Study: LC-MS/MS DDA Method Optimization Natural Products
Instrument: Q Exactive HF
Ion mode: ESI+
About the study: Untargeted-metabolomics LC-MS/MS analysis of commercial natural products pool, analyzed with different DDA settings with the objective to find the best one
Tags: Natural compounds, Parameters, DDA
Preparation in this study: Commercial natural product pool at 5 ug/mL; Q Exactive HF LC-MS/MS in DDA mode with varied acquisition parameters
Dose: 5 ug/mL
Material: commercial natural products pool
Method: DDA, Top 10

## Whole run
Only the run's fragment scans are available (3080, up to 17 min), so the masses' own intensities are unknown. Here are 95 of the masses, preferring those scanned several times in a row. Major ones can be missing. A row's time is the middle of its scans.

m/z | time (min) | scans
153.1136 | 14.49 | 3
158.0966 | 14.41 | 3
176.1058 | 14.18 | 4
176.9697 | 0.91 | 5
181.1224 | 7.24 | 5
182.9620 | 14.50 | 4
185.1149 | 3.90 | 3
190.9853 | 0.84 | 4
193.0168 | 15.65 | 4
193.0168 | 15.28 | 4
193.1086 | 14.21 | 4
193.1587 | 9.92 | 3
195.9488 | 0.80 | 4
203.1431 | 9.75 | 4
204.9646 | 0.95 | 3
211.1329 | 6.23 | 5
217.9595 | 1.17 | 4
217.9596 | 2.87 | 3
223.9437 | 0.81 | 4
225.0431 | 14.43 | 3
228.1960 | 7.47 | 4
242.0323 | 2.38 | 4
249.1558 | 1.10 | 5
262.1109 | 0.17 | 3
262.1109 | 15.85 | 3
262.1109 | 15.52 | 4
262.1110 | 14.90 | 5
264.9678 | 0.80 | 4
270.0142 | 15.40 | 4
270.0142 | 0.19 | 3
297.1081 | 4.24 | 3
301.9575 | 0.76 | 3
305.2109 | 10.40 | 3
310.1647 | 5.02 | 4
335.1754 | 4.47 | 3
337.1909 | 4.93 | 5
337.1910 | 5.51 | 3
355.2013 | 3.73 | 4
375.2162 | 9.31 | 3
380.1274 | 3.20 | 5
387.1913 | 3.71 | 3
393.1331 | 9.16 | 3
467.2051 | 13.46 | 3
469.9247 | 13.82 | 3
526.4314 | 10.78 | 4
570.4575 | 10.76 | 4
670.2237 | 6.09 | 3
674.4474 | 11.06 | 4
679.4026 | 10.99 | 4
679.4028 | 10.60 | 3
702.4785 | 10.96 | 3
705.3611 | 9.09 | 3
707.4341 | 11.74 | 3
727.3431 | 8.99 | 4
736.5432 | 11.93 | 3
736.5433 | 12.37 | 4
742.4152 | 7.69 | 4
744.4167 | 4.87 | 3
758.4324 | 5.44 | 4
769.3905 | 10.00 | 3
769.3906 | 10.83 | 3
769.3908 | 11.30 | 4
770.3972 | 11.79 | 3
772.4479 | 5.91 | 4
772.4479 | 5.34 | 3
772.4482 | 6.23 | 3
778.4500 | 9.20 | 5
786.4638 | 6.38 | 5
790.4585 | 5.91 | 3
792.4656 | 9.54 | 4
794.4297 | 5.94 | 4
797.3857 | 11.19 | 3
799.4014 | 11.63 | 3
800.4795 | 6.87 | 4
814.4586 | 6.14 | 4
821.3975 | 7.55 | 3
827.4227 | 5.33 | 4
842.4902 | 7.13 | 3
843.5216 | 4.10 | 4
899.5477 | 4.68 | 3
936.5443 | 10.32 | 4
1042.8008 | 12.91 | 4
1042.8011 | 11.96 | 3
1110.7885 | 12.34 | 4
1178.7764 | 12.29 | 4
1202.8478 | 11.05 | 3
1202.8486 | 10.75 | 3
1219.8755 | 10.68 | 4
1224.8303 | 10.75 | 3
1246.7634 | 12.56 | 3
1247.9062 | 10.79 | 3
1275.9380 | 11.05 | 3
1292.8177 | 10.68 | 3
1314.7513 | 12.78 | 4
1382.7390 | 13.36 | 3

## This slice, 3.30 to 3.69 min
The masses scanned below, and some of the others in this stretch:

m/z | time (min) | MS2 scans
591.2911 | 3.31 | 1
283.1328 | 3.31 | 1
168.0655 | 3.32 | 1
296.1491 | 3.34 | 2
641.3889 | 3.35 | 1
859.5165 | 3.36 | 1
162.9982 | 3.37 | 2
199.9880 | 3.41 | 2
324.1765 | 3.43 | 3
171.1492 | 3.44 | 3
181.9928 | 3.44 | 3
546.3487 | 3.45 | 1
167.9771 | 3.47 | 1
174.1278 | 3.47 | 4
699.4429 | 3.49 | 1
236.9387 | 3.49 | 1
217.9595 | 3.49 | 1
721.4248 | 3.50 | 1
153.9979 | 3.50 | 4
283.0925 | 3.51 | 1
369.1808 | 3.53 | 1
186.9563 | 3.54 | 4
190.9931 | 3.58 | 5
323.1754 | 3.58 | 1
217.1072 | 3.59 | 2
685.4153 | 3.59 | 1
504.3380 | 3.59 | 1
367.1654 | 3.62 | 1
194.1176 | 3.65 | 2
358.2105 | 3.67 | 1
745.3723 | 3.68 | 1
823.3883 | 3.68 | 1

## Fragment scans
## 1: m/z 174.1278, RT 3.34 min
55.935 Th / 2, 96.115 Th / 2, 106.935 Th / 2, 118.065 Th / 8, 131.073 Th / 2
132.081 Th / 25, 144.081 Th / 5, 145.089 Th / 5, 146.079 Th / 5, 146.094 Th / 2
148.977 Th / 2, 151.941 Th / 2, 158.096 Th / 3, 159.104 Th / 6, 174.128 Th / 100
[M+H]+ of C12H15N, probably 2,2,4-Trimethyl-1,2-dihydroquinoline, CC1=CC(C)(C)Nc2ccccc21. Estimated probability 0.89. Likely class: Quinolines and derivatives.
Peaks: 118.065 = C8H8N+ (C4H8 lost); 132.081 = C9H10N+ (C3H6 lost); 144.081 = C10H10N+ (C2H6 lost); 145.089 = C10H11N+•; 158.096 = C11H12N+ (CH4 lost); 159.104 = C11H13N+•; 174.128 = precursor
Chance of each structure for C12H15N [M+H]+: 2,2,4-Trimethyl-1,2-dihydroquinoline, CC1=CC(C)(C)Nc2ccccc21 89%; other 11%

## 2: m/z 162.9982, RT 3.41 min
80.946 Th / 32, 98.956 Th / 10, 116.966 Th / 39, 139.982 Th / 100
Reads as inorganic or metal-containing ion. Estimated probability 0.80.

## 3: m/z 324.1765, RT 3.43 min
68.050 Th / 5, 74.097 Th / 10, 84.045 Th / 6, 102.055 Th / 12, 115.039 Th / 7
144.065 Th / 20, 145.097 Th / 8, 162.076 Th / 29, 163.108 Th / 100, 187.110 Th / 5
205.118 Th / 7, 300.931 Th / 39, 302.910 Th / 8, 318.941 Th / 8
Likely formula C12H25N3O7 ([M+H]+, ion C12H26N3O7+). Estimated probability 0.99. Likely class: Organooxygen compounds.
Peaks: 68.050 = C4H6N+; 74.097 = C4H12N+; 84.045 = C4H6NO+; 102.055 = C4H8NO2+; 115.039 = C5H7O3+; 144.065 = C6H10NO3+; 145.097 = C6H13N2O2+; 162.076 = C6H12NO4+; 163.108 = C6H15N2O3+; 205.118 = C8H17N2O4+
Chance of each structure for C12H25N3O7 [M+H]+: 4-O-(6-Amino-6-deoxy-glucopyranosyl)-2-deoxy-streptamine, NCC1OC(OC2C(N)CC(N)C(O)C2O)C(O)C(O)C1O 28%; Paromamine, NC1CC(N)C(OC2OC(CO)C(O)C(O)C2N)C(O)C1O 24%; Tobramycin, fragment AB or degraded, NC1CC(N)C(OC2OC(CO)C(O)C(N)C2O)C(O)C1O 3%; other 45%

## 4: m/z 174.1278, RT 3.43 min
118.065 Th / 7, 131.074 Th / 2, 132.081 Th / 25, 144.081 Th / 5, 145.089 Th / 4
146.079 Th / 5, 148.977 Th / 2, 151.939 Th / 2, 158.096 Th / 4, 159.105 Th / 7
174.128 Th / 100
[M+H]+ of C12H15N, probably 2,2,4-Trimethyl-1,2-dihydroquinoline, CC1=CC(C)(C)Nc2ccccc21. Estimated probability 0.89. Likely class: Quinolines and derivatives.
Peaks: 118.065 = C8H8N+ (C4H8 lost); 132.081 = C9H10N+ (C3H6 lost); 144.081 = C10H10N+ (C2H6 lost); 145.089 = C10H11N+•; 158.096 = C11H12N+ (CH4 lost); 159.105 = C11H13N+•; 174.128 = precursor
Chance of each structure for C12H15N [M+H]+: 2,2,4-Trimethyl-1,2-dihydroquinoline, CC1=CC(C)(C)Nc2ccccc21 89%; other 11%

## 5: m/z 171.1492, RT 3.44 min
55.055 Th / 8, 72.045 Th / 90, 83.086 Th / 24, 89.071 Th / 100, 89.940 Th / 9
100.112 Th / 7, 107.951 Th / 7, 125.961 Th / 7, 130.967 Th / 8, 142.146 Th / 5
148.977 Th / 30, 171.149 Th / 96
Likely formula C9H18N2O ([M+H]+, ion C9H19N2O+). Estimated probability 0.88.
Peaks: 55.055 = C4H7+; 72.045 = C3H6NO+ (C6H13N lost); 83.086 = C6H11+ (C3H8N2O lost); 89.071 = C3H9N2O+ (C6H10 lost); 100.112 = C6H14N+ (C3H5NO lost); 171.149 = precursor
Chance of each structure for C9H18N2O [M+H]+: 3-Cyclohexyl-1,1-dimethylurea, CN(C)C(=O)NC1CCCCC1 49%; other 51%

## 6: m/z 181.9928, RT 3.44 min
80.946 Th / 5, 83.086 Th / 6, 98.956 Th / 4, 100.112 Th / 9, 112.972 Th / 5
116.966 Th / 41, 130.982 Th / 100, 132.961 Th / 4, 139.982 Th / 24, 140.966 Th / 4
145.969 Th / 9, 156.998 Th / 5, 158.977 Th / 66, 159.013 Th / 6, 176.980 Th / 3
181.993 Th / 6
Reads as inorganic or metal-containing ion. Estimated probability 0.80.

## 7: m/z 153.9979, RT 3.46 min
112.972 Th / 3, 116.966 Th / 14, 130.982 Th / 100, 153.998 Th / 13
Reads as inorganic or metal-containing ion. Estimated probability 0.80.

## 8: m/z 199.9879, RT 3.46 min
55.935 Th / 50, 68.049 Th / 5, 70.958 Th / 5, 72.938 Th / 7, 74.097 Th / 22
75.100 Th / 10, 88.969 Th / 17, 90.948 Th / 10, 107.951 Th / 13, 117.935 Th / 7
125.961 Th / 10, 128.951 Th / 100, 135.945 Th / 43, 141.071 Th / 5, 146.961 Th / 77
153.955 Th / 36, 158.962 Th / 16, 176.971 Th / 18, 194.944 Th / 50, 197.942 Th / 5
Reads as inorganic or metal-containing ion. Estimated probability 0.80.

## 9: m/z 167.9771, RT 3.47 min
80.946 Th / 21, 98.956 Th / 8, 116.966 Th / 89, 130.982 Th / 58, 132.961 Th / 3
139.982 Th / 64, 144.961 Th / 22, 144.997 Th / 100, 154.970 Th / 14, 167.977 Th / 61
Reads as inorganic or metal-containing ion. Estimated probability 0.80.

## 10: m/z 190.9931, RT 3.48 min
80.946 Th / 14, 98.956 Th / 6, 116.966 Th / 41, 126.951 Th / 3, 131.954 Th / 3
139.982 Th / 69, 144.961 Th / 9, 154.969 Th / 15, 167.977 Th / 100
Reads as inorganic or metal-containing ion. Estimated probability 0.80.

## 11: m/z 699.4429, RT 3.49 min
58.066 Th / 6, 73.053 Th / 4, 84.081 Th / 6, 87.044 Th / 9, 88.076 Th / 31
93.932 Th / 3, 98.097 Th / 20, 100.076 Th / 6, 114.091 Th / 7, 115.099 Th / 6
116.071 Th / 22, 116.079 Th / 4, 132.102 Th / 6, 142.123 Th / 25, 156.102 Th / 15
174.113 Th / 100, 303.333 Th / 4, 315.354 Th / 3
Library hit: COC1C(O)CC(=O)OC(C)CC=CC=CC(OC2CCC(N(C)C)C(C)O2)C(C)CC(CC=O)C1OC1OC(C)C(O)C(N(C)C)C1O; C36H62N2O11; [M+H]+.
Peaks: 84.081 = C5H10N+; 88.076 = C4H10NO+; 98.097 = C6H12N+; 100.076 = C5H10NO+; 114.091 = C6H12NO+; 116.071 = C5H10NO2+; 132.102 = C6H14NO2+; 142.123 = C8H16NO+; 156.102 = C8H14NO2+; 174.113 = C8H16NO3+

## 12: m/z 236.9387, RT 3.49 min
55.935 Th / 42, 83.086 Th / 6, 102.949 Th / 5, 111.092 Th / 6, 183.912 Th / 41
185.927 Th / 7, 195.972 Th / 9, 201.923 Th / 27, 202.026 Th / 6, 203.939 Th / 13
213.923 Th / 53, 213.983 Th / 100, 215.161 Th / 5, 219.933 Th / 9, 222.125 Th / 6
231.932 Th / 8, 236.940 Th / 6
Reads as inorganic or metal-containing ion. Estimated probability 0.80.

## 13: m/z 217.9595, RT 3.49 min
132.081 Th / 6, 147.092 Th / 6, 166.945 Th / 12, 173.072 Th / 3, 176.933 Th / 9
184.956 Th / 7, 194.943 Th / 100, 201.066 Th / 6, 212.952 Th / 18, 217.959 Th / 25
Reads as inorganic or metal-containing ion. Estimated probability 0.80.

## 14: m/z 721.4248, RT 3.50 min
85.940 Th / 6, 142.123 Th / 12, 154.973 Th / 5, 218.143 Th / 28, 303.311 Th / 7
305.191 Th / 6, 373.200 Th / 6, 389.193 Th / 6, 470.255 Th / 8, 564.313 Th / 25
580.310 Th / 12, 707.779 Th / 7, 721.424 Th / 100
Comes out with scan 11, and the two masses fit one molecule, C36H62N2O11, as [M+H]+ there and [M+Na]+ here. The ion is then C36H62N2NaO11+.

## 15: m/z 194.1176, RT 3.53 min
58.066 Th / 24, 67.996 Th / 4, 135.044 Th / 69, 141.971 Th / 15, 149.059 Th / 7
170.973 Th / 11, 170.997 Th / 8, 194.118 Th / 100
Tentatively (4-carboxyphenyl)methyl-trimethylazanium, C[N+](C)(C)Cc1ccc(C(=O)O)cc1 (C11H16NO2, [M]+). Estimated probability 0.54.
Peaks: 58.066 = C3H8N+; 135.044 = C8H7O2+ (C3H9N lost); 149.059 = C9H9O2+ (C2H7N lost); 194.118 = precursor
Chance of each structure for C11H16NO2 [M]+: (4-carboxyphenyl)methyl-trimethylazanium, C[N+](C)(C)Cc1ccc(C(=O)O)cc1 54%; (3-carboxyphenyl)methyl-trimethylazanium, C[N+](C)(C)Cc1cccc(C(=O)O)c1 6%; other 40%

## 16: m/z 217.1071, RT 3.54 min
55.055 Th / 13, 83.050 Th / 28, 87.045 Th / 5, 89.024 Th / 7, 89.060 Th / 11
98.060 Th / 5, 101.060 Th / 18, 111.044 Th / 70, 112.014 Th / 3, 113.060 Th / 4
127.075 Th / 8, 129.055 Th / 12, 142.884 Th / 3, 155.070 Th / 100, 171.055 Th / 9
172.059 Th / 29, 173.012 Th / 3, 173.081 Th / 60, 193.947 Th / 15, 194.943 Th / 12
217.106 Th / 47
Tentatively Lactone G (AA-DEG), O=C1CCCCC(=O)OCCOCCO1 (C10H16O5, [M+H]+). Estimated probability 0.60.
Peaks: 55.055 = C4H7+; 83.050 = C5H7O+; 87.045 = C4H7O2+; 89.024 = C3H5O3+; 89.060 = C4H9O2+; 101.060 = C5H9O2+; 111.044 = C6H7O2+; 113.060 = C6H9O2+; 127.075 = C7H11O2+ (C3H6O3 lost); 129.055 = C6H9O3+ (C4H8O2 lost); 155.070 = C8H11O3+ (C2H6O2 lost); 173.081 = C8H13O4+ (C2H4O lost); 217.106 = precursor
Chance of each structure for C10H16O5 [M+H]+: Lactone G (AA-DEG), O=C1CCCCC(=O)OCCOCCO1 60%; other 40%

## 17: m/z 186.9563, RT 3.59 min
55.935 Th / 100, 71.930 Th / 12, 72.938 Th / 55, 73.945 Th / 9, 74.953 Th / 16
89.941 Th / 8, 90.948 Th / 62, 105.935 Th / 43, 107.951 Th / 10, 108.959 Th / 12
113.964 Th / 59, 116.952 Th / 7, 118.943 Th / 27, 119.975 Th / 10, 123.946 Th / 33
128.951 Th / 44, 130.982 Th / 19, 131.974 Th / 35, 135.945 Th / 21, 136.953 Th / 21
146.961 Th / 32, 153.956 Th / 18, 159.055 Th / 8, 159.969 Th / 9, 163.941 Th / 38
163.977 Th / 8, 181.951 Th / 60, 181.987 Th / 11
Reads as inorganic or metal-containing ion. Estimated probability 0.80.

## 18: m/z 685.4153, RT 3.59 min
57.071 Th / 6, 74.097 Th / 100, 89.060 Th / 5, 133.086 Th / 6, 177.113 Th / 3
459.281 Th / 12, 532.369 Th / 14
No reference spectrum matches. No confident formula. Fragments with one fitting formula: 133.086 C6H13O3+, 89.060 C4H9O2+.

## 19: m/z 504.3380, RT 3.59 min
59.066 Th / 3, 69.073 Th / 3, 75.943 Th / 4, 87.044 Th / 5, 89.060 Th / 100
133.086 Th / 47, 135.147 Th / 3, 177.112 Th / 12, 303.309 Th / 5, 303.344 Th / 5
Tentatively CCOCCOCCOCCOCCOCCOCCOCCOCCOCCOCCO (C22H46O11, [M+NH4]+). Estimated probability 0.62. Likely class: Organooxygen compounds.
Peaks: 87.044 = C4H7O2+; 89.060 = C4H9O2+; 133.086 = C6H13O3+; 177.112 = C8H17O4+
Chance of each structure for C22H46O11 [M+NH4]+: CCOCCOCCOCCOCCOCCOCCOCCOCCOCCOCCO 62%; OCCOCCOCCOCCOCCCCOCCOCCOCCOCCOCCO 3%; other 35%

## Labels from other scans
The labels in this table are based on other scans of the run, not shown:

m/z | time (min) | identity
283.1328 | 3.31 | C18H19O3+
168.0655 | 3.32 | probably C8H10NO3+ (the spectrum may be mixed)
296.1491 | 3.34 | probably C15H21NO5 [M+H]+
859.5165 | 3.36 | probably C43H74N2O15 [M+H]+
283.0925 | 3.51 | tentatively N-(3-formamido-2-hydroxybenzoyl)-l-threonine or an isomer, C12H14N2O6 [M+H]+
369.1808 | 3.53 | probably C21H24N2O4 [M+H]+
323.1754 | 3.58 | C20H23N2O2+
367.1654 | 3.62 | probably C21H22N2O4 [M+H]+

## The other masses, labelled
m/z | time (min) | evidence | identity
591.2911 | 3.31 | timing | probably [2M+H]+ of the molecule that gives 296.1491 (C15H21NO5)
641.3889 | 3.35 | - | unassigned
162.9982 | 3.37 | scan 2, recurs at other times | probably an inorganic or metal-containing ion (perhaps background, or a peak's tail)
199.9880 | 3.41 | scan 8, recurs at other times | probably an inorganic or metal-containing ion (perhaps background, or a peak's tail)
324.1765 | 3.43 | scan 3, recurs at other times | probably C12H25N3O7 [M+H]+ (perhaps background, or a peak's tail)
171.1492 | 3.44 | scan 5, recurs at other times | probably C9H18N2O [M+H]+ (perhaps background, or a peak's tail)
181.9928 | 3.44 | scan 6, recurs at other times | probably an inorganic or metal-containing ion (perhaps background, or a peak's tail)
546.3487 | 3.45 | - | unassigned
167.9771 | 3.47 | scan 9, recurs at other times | probably an inorganic or metal-containing ion (perhaps background, or a peak's tail)
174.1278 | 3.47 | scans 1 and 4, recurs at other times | likely 2,2,4-Trimethyl-1,2-dihydroquinoline, C12H15N [M+H]+, usually a lab contaminant (perhaps background, or a peak's tail)
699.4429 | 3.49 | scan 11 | putatively COC1C(O)CC(=O)OC(C)CC=CC=CC(OC2CCC(N(C)C)C(C)O2)C(C)CC(CC=O)C1OC1OC(C)C(O)C(N(C)C)C1O, C36H62N2O11 [M+H]+
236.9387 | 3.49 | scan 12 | probably an inorganic or metal-containing ion
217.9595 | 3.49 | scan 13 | probably an inorganic or metal-containing ion
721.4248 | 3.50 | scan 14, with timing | probably [M+Na]+ of the molecule that gives 699.4429 (C36H62N2O11)
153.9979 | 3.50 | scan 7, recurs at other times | probably an inorganic or metal-containing ion (perhaps background, or a peak's tail)
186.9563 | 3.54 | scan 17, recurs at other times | probably an inorganic or metal-containing ion (perhaps background, or a peak's tail)
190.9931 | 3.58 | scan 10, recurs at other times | probably an inorganic or metal-containing ion (perhaps background, or a peak's tail)
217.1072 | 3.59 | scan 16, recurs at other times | tentatively Lactone G (AA-DEG), C10H16O5 [M+H]+, usually a lab contaminant (perhaps background, or a peak's tail)
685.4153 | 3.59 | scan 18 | unassigned
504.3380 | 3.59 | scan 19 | tentatively CCOCCOCCOCCOCCOCCOCCOCCOCCOCCOCCO, C22H46O11 [M+NH4]+, usually a lab contaminant
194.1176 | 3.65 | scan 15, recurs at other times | tentatively (4-carboxyphenyl)methyl-trimethylazanium, C11H16NO2 [M]+, usually a lab contaminant (perhaps background, or a peak's tail)
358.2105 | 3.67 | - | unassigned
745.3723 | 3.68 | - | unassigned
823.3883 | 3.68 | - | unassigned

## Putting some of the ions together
- At 3.34 min, 2 masses probably come from one molecule, C15H21NO5: 296.1491 [M+H]+ and 591.2911 [2M+H]+.
- At 3.49 min, 2 masses probably come from one molecule, putatively COC1C(O)CC(=O)OC(C)CC=CC=CC(OC2CCC(N(C)C)C(C)O2)C(C)CC(CC=O)C1OC1OC(C)C(O)C(N(C)C)C1O (C36H62N2O11): 699.4429 [M+H]+ and 721.4248 [M+Na]+.